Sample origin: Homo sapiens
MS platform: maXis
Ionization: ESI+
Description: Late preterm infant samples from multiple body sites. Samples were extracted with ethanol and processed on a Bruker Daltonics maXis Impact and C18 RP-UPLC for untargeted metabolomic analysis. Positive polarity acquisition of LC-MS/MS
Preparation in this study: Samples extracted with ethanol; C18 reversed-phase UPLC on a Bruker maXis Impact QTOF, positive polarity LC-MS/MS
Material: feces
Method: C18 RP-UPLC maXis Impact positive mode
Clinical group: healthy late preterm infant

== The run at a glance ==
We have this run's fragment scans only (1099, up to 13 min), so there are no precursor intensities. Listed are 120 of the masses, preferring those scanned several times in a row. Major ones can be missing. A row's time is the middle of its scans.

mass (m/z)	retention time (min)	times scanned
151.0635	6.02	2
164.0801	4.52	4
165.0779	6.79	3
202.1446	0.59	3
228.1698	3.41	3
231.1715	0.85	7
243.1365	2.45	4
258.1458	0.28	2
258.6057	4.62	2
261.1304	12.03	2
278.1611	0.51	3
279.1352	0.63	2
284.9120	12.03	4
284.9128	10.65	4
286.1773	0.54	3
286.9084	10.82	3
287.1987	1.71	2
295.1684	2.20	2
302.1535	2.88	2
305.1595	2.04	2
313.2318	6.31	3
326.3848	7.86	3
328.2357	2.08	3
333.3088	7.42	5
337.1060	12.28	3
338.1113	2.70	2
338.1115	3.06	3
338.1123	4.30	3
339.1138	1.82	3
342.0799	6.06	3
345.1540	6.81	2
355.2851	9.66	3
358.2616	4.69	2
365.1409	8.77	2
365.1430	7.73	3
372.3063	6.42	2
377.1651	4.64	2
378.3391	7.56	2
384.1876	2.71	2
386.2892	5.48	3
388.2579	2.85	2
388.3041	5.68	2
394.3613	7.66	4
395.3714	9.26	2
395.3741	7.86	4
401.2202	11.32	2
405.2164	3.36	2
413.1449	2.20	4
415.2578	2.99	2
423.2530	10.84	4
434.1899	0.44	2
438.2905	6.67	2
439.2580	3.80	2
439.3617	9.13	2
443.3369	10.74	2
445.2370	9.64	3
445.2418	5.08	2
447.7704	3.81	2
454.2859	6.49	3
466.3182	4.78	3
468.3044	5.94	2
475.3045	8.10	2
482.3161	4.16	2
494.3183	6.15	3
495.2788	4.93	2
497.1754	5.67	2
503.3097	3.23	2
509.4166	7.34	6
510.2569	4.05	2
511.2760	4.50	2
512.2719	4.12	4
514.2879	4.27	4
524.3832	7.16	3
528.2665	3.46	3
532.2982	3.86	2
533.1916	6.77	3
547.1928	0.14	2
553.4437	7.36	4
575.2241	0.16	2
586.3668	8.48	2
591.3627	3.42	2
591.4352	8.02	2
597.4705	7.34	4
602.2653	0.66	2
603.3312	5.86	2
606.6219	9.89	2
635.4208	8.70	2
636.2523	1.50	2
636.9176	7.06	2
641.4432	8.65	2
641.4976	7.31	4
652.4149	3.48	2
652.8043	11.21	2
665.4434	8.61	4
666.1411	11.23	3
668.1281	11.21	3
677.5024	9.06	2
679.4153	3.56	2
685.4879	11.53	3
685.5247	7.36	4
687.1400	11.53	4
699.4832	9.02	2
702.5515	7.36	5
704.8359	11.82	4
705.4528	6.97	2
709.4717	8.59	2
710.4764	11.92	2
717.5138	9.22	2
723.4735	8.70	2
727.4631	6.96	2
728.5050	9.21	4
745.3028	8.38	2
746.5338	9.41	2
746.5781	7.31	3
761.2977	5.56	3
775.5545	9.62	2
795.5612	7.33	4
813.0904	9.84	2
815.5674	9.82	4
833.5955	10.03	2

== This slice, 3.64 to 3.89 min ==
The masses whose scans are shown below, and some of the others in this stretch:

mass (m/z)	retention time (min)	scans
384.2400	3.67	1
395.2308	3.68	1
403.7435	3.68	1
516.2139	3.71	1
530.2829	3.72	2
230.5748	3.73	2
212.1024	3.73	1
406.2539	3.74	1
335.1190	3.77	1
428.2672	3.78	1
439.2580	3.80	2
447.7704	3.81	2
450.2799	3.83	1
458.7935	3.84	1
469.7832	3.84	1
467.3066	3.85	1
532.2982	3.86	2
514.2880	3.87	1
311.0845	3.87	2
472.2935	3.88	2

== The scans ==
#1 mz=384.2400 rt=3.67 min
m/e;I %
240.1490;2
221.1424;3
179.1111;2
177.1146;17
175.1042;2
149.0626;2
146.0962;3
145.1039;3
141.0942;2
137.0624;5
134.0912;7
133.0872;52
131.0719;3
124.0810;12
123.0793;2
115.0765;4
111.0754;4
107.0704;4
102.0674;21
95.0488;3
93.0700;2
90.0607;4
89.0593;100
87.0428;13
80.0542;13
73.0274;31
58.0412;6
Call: Small ions: 89.0593 C4H9O2+, 87.0428 C4H7O2+, 73.0274 C3H5O2+. No formula scored well. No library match.

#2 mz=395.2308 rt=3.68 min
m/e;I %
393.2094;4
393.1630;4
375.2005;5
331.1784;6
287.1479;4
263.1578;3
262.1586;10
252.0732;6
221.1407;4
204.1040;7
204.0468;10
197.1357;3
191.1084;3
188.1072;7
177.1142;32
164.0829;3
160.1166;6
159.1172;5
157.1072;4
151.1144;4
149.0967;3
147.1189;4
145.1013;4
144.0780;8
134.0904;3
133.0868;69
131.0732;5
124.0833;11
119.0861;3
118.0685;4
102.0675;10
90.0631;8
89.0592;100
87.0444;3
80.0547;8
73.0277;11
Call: Likely magnesium adduct ion: MgC18H33N3O5+. Estimated probability 0.52.

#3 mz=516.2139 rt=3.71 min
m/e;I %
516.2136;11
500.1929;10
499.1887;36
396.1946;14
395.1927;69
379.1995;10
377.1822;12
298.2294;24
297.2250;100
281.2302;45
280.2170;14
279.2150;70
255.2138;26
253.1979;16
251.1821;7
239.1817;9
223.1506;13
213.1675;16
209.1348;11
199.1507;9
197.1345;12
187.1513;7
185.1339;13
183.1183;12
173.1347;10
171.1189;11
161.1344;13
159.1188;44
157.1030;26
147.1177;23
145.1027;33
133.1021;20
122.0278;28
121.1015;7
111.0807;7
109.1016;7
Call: Best ion formula, uncertain: C24H38NO7S2+. This scan alone may not settle the call. Estimated probability 0.68.
Annotated peaks:
516.2136 C24H38NO7S2+ (precursor)
297.2250 C18H33OS+
281.2302 C18H33S+
255.2138 C16H31S+
213.1675 C13H25S+
199.1507 C12H23S+
187.1513 C11H23S+
173.1347 C10H21S+
171.1189 C10H19S+
161.1344 C9H21S+
159.1188 C9H19S+
157.1030 C9H17S+
147.1177 C11H15+
133.1021 C10H13+
122.0278 C3H8NO2S+
121.1015 C9H13+
111.0807 C7H11O+
109.1016 C8H13+

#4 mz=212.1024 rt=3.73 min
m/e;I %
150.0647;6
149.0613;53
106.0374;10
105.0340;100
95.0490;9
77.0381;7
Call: [M+H]+ of C11H14O4; best candidate, uncertain: 2-(2-Hydroxyethoxy)ethyl benzoate, O=C(OCCOCCO)c1ccccc1. What was isolated is the M+1 isotope of that ion. Estimated probability 0.65.

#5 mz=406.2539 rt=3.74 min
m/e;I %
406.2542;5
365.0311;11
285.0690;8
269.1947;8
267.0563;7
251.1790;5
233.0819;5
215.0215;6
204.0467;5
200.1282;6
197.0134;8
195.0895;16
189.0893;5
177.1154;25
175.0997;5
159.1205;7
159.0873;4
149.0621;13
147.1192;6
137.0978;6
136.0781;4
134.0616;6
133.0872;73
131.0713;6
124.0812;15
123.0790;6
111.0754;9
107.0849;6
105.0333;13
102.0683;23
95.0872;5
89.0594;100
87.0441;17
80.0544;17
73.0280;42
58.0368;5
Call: Small ions: 137.0978 C9H13O+, 89.0594 C4H9O2+, 87.0441 C4H7O2+, 73.0280 C3H5O2+. No formula scored well. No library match.

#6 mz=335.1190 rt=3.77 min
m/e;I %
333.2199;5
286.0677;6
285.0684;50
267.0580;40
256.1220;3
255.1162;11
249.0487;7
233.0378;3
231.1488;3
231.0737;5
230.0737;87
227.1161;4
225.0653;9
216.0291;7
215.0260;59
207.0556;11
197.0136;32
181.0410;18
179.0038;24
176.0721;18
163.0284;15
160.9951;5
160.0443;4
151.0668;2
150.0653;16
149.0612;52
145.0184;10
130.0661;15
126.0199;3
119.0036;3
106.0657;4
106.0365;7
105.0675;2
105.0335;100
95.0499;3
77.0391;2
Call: Likely metal adduct ion. Estimated probability 0.66.

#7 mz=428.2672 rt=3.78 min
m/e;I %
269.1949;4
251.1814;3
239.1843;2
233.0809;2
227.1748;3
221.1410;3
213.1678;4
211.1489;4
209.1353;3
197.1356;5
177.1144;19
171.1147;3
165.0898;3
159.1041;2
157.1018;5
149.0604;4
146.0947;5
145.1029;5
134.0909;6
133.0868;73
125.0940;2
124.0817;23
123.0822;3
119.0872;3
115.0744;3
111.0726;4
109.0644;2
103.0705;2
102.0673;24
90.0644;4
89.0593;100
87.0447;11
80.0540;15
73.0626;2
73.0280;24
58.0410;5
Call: Best ion formula, uncertain: C22H38NO7+. The call may need more than this one scan. Estimated probability 0.50.
Annotated peaks:
157.1018 C12H13+
149.0604 C9H9O2+
145.1029 C11H13+
133.0868 C6H13O3+
89.0593 C4H9O2+
87.0447 C4H7O2+
73.0280 C3H5O2+

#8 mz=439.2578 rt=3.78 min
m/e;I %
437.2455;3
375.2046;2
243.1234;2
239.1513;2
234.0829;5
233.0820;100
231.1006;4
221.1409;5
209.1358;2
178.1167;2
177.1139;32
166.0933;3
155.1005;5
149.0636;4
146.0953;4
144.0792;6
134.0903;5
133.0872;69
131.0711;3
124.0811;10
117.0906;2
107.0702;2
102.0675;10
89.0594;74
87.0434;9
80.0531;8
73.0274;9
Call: Small ions: 89.0594 C4H9O2+, 87.0434 C4H7O2+, 73.0274 C3H5O2+. No formula scored well. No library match.

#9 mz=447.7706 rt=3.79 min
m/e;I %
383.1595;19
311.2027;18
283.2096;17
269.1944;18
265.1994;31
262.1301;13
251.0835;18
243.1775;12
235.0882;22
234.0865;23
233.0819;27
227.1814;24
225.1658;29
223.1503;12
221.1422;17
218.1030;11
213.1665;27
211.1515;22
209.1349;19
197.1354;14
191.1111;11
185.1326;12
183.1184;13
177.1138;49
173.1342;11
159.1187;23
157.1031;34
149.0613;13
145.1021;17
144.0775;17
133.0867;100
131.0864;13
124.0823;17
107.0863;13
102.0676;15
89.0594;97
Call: Small ions: 107.0863 C8H11+, 89.0594 C4H9O2+. No formula scored well. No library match.

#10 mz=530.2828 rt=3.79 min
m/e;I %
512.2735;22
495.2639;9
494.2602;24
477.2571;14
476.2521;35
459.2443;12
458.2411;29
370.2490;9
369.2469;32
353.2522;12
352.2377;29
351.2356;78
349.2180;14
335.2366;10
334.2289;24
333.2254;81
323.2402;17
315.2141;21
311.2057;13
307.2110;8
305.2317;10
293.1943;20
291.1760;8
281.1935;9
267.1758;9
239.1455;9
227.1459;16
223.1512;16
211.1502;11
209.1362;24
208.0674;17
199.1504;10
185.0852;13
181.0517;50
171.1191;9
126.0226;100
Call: Ion C26H44NO8S+, likely [M+H]+ of C26H43NO8S; structure open. Estimated probability 0.94.
Annotated peaks:
494.2602 C26H40NO6S+ (loss of 2 H2O)
458.2411 C26H36NO4S+
227.1459 C13H23OS+
199.1504 C12H23S+
181.0517 C6H13O4S+
171.1191 C10H19S+
126.0226 C2H8NO3S+

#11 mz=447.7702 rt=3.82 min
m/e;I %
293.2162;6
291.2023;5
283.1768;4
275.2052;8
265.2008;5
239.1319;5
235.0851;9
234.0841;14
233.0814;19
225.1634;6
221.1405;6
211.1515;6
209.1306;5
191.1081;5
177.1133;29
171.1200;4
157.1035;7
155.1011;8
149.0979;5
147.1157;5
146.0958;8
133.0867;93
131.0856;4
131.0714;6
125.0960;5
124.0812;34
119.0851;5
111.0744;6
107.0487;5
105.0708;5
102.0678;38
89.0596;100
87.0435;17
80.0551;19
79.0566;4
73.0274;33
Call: Small ions: 89.0596 C4H9O2+, 87.0435 C4H7O2+, 73.0274 C3H5O2+. No formula scored well. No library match.

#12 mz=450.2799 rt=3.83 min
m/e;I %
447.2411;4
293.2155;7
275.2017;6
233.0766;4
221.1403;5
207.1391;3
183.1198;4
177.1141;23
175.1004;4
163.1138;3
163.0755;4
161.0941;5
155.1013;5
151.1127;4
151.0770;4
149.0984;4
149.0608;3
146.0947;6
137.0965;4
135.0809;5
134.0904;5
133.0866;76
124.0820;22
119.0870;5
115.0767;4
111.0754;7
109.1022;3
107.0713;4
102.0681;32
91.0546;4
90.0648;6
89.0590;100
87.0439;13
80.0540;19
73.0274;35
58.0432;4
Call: Small ions: 89.0590 C4H9O2+, 87.0439 C4H7O2+, 73.0274 C3H5O2+. No formula scored well. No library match.

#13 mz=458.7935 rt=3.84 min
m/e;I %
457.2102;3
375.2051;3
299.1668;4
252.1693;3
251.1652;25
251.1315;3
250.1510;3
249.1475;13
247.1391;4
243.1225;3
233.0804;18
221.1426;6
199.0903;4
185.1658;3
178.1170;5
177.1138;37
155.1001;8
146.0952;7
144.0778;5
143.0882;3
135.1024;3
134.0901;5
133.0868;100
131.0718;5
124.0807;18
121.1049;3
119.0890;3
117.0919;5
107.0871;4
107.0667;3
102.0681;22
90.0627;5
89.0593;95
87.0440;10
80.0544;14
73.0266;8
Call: Small ions: 89.0593 C4H9O2+, 87.0440 C4H7O2+, 73.0266 C3H5O2+. No formula scored well. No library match.

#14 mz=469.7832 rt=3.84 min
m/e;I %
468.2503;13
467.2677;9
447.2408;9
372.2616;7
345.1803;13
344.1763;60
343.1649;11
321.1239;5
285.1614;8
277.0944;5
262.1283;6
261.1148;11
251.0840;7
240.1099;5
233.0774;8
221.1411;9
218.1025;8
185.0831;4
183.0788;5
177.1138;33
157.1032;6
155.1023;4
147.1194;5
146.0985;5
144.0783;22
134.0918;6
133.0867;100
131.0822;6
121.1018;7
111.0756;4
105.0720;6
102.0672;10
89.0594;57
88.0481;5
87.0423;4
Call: Small ions: 121.1018 C9H13+, 89.0594 C4H9O2+. No formula scored well. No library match.

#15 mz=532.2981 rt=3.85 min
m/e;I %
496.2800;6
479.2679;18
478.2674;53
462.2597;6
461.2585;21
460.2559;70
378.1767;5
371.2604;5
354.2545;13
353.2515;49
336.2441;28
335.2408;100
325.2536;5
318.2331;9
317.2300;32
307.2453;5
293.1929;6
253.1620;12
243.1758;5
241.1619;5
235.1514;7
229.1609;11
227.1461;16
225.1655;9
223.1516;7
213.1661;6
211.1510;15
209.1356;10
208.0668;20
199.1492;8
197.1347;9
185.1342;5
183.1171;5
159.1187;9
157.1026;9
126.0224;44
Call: Best ion formula, uncertain: C26H46NO8S+. Estimated probability 0.59.
Annotated peaks:
478.2674 C26H40NO5S+ (loss of 3 H2O)
460.2559 C26H38NO4S+
241.1619 C14H25OS+
227.1461 C13H23OS+
211.1510 C13H23S+
209.1356 C13H21S+
183.1171 C14H15+
159.1187 C9H19S+
126.0224 C2H8NO3S+

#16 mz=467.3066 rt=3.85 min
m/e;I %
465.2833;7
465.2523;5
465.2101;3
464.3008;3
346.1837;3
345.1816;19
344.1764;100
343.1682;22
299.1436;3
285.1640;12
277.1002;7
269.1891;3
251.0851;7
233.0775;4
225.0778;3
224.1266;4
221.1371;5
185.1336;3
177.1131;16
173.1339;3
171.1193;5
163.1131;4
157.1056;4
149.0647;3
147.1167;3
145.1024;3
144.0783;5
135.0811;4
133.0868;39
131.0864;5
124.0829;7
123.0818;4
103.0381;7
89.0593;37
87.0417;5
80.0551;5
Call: Small ions: 103.0381 C4H7O3+, 89.0593 C4H9O2+. No formula scored well. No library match.

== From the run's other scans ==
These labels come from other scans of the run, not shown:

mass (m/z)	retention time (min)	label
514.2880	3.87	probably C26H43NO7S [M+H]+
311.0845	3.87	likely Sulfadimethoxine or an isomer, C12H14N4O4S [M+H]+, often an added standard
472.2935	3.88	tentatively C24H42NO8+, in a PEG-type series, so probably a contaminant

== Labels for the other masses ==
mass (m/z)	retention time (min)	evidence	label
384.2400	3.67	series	likely a PEG-type polymer or detergent, one of a series 44.026 Da apart in neutral mass
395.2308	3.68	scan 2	probably a magnesium adduct ion
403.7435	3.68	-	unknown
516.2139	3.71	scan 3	tentatively C24H38NO7S2+
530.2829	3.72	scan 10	probably C26H43NO8S [M+H]+
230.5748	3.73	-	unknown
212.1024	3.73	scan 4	perhaps an isotope peak of C11H15O4+
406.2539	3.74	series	likely a PEG-type polymer or detergent, one of a series 44.026 Da apart in neutral mass
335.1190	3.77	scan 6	probably a metal adduct ion
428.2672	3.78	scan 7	tentatively C22H38NO7+, in a PEG-type series, so probably a contaminant
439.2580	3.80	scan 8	unknown
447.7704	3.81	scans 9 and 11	unknown
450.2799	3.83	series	likely a PEG-type polymer or detergent, one of a series 44.026 Da apart in neutral mass
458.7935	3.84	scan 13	unknown
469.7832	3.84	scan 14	unknown
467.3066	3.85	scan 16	unknown
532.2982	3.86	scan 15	tentatively C26H46NO8S+